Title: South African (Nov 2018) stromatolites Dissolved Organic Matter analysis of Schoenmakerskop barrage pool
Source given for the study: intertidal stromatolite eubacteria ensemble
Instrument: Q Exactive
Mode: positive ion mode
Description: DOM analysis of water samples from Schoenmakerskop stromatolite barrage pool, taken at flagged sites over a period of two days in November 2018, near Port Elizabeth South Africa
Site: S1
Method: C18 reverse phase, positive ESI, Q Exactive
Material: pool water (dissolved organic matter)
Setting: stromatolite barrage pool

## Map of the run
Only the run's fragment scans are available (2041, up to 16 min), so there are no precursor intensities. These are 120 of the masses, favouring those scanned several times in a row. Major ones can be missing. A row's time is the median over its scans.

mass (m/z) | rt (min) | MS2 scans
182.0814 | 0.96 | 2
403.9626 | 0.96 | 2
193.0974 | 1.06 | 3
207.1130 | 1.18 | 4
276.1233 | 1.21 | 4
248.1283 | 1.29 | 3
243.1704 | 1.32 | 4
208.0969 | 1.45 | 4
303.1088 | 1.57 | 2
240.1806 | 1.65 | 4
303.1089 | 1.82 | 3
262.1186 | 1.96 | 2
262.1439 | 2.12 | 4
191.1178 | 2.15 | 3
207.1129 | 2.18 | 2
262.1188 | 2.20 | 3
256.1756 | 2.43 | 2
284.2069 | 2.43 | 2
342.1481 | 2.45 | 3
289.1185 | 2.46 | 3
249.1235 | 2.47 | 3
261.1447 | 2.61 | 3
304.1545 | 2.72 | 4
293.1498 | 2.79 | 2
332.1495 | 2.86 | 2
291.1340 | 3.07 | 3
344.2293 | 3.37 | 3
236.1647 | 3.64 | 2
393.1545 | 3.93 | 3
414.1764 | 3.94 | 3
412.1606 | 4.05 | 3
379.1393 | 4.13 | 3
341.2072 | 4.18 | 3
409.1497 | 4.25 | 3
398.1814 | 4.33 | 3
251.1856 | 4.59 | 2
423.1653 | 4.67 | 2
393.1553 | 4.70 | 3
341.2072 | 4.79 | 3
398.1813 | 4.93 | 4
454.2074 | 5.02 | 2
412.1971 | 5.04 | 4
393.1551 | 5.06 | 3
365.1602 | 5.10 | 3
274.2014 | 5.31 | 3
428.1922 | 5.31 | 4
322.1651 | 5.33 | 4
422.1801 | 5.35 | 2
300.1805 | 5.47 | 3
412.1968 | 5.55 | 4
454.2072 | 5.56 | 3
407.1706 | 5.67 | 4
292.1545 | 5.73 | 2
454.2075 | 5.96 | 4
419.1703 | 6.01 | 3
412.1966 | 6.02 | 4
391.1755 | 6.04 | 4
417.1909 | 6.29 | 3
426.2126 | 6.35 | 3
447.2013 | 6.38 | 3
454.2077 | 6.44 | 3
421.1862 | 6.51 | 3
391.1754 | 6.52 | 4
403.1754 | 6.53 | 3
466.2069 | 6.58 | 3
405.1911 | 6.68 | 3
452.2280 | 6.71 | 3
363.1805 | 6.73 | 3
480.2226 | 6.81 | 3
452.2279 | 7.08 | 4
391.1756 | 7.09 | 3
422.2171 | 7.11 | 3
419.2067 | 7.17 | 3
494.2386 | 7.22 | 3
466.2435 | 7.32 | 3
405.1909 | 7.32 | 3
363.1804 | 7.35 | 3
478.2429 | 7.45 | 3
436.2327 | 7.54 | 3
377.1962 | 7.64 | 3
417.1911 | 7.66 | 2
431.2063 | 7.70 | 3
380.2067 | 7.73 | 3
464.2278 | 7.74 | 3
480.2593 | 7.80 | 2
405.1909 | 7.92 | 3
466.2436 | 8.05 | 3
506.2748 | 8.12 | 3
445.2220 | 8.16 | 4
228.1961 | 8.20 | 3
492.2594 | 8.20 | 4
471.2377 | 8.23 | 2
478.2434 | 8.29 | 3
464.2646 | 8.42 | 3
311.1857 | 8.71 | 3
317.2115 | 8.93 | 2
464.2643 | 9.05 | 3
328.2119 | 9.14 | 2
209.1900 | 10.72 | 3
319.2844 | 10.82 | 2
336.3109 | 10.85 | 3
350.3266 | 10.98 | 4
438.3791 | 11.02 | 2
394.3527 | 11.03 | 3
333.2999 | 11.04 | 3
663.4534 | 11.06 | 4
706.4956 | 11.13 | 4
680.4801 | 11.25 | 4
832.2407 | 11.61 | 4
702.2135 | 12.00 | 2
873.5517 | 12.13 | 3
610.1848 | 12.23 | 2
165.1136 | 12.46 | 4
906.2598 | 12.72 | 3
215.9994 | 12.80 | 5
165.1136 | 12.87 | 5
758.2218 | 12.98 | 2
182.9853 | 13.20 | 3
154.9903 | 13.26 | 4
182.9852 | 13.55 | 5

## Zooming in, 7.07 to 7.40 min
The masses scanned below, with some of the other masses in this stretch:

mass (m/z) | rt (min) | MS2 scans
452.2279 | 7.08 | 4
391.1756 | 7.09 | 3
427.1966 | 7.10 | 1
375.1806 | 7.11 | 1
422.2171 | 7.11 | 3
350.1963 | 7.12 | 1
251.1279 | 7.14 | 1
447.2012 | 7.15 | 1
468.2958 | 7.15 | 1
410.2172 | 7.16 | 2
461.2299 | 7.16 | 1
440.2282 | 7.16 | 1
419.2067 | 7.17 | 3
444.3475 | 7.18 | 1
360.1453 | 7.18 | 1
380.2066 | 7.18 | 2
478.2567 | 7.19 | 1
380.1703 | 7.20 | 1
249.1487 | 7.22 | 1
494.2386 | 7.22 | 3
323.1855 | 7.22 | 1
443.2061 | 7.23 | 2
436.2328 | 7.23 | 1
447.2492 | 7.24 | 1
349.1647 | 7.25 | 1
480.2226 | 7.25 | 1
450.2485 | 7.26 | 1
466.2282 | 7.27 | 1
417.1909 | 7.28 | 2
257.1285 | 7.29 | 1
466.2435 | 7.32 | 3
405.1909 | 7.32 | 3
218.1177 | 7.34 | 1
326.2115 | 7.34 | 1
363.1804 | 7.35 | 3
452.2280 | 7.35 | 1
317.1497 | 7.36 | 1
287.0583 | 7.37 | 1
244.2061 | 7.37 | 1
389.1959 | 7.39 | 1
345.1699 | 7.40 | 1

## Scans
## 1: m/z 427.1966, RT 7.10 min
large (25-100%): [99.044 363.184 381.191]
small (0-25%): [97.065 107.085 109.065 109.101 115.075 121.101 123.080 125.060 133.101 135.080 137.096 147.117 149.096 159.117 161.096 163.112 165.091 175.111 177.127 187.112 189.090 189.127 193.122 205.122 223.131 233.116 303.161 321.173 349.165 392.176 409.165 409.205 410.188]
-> Ion formula probably C21H31O9+. Confidence 0.82.

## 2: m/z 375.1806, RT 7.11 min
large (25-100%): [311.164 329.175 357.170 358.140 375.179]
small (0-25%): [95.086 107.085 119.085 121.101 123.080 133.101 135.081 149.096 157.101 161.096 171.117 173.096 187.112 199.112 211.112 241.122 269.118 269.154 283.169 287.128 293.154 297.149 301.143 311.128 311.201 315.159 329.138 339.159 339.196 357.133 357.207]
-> Composition C21H27O6+; not identified further. Confidence 1.00.

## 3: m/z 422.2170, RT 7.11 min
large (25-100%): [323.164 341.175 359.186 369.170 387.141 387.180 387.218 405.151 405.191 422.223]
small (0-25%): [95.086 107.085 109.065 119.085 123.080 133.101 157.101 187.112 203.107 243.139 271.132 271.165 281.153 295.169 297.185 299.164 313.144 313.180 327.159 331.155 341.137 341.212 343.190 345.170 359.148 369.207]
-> C22H32NO7+; most likely C22H28O7 as [M+NH4]+. No structure assigned. Confidence 0.95.

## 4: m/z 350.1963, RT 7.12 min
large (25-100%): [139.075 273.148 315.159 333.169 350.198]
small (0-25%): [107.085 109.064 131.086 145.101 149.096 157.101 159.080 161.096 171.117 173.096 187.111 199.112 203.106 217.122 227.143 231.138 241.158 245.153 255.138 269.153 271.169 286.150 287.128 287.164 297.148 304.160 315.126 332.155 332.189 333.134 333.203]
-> C19H28NO5+; most likely C19H24O5 as [M+NH4]+. No structure assigned. Confidence 0.98.

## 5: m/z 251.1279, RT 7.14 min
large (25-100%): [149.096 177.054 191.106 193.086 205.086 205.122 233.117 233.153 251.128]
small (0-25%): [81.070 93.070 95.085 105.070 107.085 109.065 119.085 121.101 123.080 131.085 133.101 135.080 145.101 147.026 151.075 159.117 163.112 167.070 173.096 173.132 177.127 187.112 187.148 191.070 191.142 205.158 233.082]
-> Composition C14H19O4+; not identified further. Confidence 1.00.

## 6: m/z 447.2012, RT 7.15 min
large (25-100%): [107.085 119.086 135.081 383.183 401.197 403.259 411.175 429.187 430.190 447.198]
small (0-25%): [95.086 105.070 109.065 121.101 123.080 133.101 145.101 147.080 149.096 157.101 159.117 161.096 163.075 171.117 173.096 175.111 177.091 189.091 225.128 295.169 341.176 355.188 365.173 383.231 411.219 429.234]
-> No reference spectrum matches. Formula: undetermined. By mass alone: 135.081 C9H11O+, 123.080 C8H11O+, 121.101 C9H13+, 119.086 C9H11+, 107.085 C8H11+.

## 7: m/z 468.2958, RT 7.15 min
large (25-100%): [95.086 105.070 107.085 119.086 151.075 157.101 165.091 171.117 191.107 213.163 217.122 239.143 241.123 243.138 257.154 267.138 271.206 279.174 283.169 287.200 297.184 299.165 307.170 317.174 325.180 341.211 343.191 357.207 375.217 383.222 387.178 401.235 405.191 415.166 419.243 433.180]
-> C25H42NO7+; most likely C25H38O7 as [M+NH4]+. No structure assigned. Confidence 0.79.

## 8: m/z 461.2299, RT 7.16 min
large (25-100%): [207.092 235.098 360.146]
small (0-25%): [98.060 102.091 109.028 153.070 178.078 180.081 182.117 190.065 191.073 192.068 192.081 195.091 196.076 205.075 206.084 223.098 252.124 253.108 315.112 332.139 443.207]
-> Fragments: 235.098 C14H11N4+, 207.092 C14H11N2+. C25H29N6O3+; most likely C25H28N6O3 as [M+H]+. No structure assigned. Confidence 0.98. Class: Benzene and substituted derivatives.

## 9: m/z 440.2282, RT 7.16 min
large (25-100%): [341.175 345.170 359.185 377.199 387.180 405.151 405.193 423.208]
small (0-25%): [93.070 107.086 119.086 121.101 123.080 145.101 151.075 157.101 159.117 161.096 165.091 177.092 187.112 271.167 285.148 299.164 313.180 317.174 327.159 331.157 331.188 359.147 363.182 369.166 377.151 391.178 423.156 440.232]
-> C22H34NO8+; most likely C22H30O8 as [M+NH4]+. No structure assigned. Confidence 0.94.

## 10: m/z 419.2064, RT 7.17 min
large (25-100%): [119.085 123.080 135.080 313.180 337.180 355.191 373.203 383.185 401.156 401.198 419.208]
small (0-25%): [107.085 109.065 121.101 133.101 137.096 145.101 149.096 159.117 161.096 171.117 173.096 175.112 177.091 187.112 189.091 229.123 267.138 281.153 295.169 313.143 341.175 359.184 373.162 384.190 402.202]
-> Ion formula probably C23H31O7+. Confidence 0.82.

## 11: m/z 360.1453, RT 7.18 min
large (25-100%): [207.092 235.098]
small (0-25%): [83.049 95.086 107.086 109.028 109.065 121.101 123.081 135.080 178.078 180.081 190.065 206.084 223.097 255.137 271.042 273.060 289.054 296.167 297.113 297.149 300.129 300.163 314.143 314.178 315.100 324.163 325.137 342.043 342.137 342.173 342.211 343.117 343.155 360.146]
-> C20H18N5O2+; most likely C20H17N5O2 as [M+H]+. No structure assigned. Confidence 0.86. Class: Benzene and substituted derivatives. This scan alone may not settle the call.

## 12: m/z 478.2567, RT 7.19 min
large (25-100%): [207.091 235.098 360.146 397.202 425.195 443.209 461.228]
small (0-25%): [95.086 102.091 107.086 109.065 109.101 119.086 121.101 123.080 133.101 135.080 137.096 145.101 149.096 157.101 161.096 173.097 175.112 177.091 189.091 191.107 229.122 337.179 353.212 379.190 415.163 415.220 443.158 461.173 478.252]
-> Elutes with scan 8, and the two masses fit one molecule, C25H28N6O3, as [M+H]+ there and [M+NH4]+ here. The ion is then C25H32N7O3+.
Structure candidates for C25H28N6O3 [M+NH4]+, most likely first: CCCc1nc(C(C)(C)O)c(C(=O)OC)n1Cc1ccc(-c2ccccc2-c2nn[nH]n2)cc1: 15%; not listed: 85%

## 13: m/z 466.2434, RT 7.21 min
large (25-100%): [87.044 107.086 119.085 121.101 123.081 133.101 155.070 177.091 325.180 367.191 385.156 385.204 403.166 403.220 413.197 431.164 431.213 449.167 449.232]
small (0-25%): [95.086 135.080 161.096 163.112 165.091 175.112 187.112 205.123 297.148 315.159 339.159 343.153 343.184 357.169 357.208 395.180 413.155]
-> Ion formula probably C24H36NO8+. Confidence 0.58.

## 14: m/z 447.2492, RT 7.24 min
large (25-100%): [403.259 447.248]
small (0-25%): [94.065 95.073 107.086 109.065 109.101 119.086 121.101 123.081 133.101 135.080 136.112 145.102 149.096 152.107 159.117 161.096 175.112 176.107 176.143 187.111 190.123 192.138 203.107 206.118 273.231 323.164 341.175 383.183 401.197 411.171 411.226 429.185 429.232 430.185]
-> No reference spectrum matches. Tentative formulas, best first: C24H35N2O6+ 0.57. Mass differences fit CO2 to 403.259. By mass alone: 152.107 C9H14NO+, 136.112 C9H14N+, 123.081 C8H11O+, 107.086 C8H11+, 94.065 C6H8N+.

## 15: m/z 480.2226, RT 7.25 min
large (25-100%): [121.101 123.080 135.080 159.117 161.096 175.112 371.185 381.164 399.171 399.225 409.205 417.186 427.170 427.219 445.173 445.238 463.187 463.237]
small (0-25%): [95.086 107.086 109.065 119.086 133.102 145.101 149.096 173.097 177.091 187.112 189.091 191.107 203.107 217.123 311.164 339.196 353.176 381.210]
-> Assigned product ions: 371.185 C22H27O5+, 161.096 C11H13O+, 123.080 C8H11O+. Composition C24H34NO9+; not identified further. Confidence 0.99.

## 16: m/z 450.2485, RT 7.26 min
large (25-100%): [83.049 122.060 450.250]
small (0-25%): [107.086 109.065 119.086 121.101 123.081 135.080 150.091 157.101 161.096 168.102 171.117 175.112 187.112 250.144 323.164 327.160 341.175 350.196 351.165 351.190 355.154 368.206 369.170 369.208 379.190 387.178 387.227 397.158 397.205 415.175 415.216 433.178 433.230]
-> Composition C24H36NO7+; not identified further. This scan alone may not settle the call. Confidence 0.96.

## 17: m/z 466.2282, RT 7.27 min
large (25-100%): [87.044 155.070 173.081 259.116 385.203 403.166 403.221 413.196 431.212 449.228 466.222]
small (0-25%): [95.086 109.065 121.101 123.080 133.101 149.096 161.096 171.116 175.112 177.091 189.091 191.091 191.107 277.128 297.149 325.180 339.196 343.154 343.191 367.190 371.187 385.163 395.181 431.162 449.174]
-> Composition C20H36NO11+; not identified further. Confidence 0.96. Class: Carboxylic acids and derivatives. This scan alone may not settle the call.

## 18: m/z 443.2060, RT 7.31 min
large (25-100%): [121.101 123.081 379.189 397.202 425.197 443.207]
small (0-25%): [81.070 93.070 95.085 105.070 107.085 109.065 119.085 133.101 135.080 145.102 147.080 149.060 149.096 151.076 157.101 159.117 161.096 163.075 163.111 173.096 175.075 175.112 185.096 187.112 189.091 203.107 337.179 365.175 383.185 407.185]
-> Ion formula probably C25H31O7+. Confidence 0.84.

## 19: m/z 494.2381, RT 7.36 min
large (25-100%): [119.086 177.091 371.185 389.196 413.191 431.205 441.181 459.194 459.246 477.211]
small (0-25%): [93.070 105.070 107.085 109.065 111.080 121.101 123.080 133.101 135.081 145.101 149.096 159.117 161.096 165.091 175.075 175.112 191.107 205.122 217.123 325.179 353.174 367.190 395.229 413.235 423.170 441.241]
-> C25H36NO9+; most likely C25H32O9 as [M+NH4]+. No structure assigned. Confidence 0.94.

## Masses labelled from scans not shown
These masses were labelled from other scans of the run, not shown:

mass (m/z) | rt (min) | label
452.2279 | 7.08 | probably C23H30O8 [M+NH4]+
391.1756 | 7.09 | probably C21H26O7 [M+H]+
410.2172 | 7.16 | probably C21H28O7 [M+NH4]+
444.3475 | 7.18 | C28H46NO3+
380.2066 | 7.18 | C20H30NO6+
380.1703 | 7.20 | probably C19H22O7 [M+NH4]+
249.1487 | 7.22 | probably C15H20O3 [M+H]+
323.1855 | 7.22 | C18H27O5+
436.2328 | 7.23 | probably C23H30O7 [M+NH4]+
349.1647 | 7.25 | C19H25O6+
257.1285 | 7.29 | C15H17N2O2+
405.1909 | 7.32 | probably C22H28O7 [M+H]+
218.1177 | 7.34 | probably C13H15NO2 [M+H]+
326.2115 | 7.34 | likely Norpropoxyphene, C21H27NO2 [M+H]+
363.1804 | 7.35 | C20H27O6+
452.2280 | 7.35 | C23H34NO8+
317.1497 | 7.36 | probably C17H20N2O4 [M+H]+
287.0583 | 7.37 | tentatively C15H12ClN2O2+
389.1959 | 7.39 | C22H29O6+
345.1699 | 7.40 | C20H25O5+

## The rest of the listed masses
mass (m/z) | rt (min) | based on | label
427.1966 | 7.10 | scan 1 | tentatively C21H31O9+
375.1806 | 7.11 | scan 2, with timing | probably [M+H-H2O]+ of the molecule that gives 410.2172 (C21H28O7)
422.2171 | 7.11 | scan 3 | probably C22H28O7 [M+NH4]+
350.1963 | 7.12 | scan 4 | probably C19H24O5 [M+NH4]+
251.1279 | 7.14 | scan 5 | C14H19O4+
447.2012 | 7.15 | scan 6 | unknown
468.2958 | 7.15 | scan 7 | probably C25H38O7 [M+NH4]+
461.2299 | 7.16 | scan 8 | probably C25H28N6O3 [M+H]+
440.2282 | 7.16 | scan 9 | probably C22H30O8 [M+NH4]+
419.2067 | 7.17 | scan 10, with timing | probably [M+H]+ of the molecule that gives 436.2328 (C23H30O7)
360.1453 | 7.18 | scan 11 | probably C20H17N5O2 [M+H]+
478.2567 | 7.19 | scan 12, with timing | probably [M+NH4]+ of the molecule that gives 461.2299 (C25H28N6O3)
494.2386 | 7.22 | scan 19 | probably C25H32O9 [M+NH4]+
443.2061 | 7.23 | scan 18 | tentatively C25H31O7+
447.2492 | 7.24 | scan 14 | unknown
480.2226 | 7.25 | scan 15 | C24H34NO9+
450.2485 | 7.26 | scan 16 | probably C24H36NO7+
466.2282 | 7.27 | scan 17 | probably C20H36NO11+
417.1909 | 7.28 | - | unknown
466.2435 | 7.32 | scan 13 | tentatively C24H36NO8+
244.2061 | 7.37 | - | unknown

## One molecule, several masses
- At 7.16 min, 2 masses probably come from one molecule, C21H28O7: 410.2172 [M+NH4]+ and 375.1806 [M+H-H2O]+.
- At 7.16 min, 2 masses probably come from one molecule, C25H28N6O3: 461.2299 [M+H]+ and 478.2567 [M+NH4]+.
- At 7.23 min, 2 masses probably come from one molecule, C23H30O7: 436.2328 [M+NH4]+ and 419.2067 [M+H]+.